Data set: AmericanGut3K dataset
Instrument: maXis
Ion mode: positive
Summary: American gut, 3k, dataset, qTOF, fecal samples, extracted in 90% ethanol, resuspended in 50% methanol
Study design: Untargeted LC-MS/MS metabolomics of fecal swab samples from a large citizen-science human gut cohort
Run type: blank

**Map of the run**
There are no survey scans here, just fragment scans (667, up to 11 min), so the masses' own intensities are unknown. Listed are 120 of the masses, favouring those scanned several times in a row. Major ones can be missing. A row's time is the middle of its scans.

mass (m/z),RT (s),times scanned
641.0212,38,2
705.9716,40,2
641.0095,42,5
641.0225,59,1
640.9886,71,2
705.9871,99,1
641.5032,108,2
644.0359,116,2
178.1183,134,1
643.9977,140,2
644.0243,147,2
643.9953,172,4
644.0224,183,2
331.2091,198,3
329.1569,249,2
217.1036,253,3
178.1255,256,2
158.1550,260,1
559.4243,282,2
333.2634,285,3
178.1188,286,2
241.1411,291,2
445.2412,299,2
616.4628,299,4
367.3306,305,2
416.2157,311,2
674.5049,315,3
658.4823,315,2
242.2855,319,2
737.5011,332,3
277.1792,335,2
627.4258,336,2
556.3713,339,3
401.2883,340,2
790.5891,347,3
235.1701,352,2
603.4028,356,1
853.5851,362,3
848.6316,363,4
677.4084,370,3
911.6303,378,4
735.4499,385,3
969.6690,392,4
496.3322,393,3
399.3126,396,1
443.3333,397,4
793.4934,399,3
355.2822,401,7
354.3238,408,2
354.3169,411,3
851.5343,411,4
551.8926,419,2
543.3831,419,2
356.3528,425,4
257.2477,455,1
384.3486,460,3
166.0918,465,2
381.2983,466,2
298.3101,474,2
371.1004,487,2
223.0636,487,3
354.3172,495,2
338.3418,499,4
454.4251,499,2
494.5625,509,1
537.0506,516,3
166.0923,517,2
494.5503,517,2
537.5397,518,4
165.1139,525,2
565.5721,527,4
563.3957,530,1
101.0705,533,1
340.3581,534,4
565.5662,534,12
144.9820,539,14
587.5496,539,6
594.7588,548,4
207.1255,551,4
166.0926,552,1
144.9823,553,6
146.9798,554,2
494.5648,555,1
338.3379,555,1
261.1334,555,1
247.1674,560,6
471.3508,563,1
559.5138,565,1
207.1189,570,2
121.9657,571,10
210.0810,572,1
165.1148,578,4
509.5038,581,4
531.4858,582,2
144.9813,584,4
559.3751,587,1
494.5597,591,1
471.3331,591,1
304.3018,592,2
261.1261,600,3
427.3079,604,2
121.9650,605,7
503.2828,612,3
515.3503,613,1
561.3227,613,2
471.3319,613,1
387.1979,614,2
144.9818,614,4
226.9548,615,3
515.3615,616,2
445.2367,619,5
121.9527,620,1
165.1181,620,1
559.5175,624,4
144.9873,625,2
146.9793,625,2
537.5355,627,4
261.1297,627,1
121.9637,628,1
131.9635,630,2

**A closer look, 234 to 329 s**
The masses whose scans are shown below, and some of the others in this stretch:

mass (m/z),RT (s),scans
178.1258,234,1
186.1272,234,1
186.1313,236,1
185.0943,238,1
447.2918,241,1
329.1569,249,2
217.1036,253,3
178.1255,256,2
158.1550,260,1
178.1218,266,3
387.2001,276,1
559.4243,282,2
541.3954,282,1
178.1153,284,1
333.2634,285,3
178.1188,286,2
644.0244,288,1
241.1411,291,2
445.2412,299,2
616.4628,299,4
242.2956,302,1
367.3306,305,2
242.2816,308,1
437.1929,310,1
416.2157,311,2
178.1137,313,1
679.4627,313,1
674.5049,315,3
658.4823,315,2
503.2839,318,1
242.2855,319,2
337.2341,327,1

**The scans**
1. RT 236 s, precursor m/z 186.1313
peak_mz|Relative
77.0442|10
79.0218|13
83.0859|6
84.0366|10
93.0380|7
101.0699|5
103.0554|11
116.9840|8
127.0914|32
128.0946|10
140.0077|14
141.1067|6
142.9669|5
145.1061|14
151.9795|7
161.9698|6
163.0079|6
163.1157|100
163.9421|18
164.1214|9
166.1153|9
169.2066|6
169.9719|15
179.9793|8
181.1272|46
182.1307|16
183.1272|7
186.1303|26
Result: Small ions: 83.0859 C6H11+.

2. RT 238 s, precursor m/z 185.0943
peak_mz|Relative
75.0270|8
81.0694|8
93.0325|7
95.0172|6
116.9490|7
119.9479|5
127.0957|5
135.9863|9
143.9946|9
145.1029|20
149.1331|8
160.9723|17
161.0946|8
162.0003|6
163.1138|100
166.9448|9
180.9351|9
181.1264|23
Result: Small ions: 81.0694 C6H9+.

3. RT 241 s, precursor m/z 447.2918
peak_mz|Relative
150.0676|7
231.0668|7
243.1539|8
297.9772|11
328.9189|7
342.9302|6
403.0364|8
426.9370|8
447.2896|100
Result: Ion formula C21H44NaO8+; adduct and structure open. Another ion of the same compound would help confirm this.

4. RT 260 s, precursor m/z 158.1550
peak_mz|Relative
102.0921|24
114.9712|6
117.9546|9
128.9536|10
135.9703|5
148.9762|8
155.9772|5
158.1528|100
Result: Best ion formula, uncertain: C9H20NO+. This scan alone may not settle the call.

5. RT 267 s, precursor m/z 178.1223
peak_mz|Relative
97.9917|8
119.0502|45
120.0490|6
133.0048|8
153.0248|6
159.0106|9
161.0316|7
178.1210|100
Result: Ion formula C11H16NO+; adduct and structure open. This scan alone may not settle the call.

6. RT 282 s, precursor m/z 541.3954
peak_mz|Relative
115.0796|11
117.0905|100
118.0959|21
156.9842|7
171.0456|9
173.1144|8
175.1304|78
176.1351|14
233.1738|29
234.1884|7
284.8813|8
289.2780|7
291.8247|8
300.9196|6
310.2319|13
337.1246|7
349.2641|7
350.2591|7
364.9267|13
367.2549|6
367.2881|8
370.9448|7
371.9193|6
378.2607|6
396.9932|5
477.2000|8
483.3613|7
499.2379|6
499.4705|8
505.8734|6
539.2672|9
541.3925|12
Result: [M+H]+ of C27H56O10, probably PPG (9), CC(O)COC(C)COC(C)COC(C)COC(C)COC(C)COC(C)COC(C)COC(C)CO. Some main peaks are unassigned, so the spectrum may be mixed.

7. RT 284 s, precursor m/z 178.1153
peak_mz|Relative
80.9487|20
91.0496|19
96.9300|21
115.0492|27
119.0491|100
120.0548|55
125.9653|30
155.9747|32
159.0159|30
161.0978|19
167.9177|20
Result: Not annotated.

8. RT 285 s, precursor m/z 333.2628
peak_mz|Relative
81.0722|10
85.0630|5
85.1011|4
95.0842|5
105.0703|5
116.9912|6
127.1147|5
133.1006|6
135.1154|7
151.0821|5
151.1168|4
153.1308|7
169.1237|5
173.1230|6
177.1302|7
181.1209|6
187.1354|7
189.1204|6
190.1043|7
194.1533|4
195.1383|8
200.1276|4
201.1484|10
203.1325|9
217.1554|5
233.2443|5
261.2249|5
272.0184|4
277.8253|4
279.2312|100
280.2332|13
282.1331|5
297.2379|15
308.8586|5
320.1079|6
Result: Ion C18H37O5+, likely [M+H]+ of C18H36O5; structure open.
Annotated peaks:
- 279.2312 C18H31O2+ (3 H2O lost)
- 201.1484 C11H21O3+
- 181.1209 C11H17O2+
- 133.1006 C10H13+
- 105.0703 C8H9+
- 85.1011 C6H13+
Possible structures for C18H36O5 [M+H]+ (probability):
- Isophloionolic acid, O=C(O)CCCCCCCC(O)C(O)CCCCCCCCO: 0.07
- 9,10,13-trihydroxystearic acid, CCCCCC(O)CCC(O)C(O)CCCCCCCC(=O)O: 0.04
- none of these: 0.89

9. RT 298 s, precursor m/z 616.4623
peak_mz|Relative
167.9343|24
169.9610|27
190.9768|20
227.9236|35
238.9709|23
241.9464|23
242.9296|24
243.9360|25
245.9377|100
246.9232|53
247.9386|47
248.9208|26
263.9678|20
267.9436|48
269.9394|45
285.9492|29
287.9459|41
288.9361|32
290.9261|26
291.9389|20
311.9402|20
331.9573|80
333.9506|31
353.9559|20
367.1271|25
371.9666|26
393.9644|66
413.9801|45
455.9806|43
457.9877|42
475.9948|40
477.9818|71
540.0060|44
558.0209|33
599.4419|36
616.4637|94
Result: Best ion formula, uncertain: C30H66NO11+. This scan alone may not settle the call. Some main peaks are unassigned, so the spectrum may be mixed.

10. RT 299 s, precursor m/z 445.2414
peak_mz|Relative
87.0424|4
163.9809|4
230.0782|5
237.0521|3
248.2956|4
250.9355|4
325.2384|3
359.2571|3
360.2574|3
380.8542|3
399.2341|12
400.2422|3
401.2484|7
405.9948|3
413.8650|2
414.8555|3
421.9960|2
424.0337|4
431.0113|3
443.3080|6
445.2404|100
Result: Ion formula C20H38NaO9+; adduct and structure open. This scan alone may not settle the call.

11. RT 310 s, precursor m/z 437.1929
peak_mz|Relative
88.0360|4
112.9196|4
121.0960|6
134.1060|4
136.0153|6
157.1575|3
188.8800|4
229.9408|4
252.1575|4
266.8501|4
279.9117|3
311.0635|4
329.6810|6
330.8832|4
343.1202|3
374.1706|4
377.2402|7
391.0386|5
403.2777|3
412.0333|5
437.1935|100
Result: Best ion formula, uncertain: C24H30NaO6+. This scan alone may not settle the call.

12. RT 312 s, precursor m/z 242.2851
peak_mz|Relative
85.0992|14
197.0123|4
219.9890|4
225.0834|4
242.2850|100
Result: Best ion formula, uncertain: C16H36N+.

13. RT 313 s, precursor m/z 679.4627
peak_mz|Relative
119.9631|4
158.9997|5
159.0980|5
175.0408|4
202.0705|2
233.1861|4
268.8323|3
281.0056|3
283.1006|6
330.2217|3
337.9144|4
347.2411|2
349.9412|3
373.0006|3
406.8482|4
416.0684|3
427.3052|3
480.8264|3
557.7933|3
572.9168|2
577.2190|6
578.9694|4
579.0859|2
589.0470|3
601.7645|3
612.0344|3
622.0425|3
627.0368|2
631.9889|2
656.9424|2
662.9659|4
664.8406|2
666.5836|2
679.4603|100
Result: Best ion formula, uncertain: C33H68NaO12+. Another ion of the same compound would help confirm this.

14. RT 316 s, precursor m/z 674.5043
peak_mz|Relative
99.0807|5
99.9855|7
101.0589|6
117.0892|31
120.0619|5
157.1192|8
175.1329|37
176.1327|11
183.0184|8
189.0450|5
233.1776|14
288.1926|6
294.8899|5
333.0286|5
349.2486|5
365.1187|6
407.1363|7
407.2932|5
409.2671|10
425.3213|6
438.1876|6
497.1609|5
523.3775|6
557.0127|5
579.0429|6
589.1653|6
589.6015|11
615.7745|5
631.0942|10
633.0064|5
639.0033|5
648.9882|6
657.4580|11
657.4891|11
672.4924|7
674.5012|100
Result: Ion formula C33H72NO12+; adduct and structure open. This scan alone may not settle the call.

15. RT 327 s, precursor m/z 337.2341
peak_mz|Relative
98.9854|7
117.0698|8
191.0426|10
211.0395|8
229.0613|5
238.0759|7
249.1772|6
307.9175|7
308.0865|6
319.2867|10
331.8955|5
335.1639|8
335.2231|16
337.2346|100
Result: Ion formula C18H34NaO4+; adduct and structure open. Another ion of the same compound would help confirm this.

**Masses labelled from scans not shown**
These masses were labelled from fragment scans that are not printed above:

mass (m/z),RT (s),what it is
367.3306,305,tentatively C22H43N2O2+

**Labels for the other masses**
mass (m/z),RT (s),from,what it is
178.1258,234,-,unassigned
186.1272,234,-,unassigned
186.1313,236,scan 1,unassigned
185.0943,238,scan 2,unassigned
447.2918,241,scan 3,probably C21H44NaO8+
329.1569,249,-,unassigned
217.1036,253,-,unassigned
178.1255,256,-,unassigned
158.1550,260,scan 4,tentatively C9H20NO+
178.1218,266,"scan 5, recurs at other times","probably C11H16NO+ (perhaps background, or a peak's tail)"
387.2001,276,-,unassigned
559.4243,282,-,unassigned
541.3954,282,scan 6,"likely PPG (9), C27H56O10 [M+H]+ (the spectrum may be mixed), usually a lab contaminant"
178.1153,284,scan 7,unassigned
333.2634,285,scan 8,probably C18H36O5 [M+H]+
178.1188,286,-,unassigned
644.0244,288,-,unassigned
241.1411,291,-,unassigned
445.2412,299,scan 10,probably C20H38NaO9+
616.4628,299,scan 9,tentatively C30H66NO11+ (the spectrum may be mixed)
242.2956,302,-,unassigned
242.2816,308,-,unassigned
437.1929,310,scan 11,tentatively C24H30NaO6+
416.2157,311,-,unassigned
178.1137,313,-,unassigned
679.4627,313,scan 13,tentatively C33H68NaO12+
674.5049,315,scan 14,probably C33H72NO12+
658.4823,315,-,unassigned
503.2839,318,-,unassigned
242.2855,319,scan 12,tentatively C16H36N+
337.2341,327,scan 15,probably C18H34NaO4+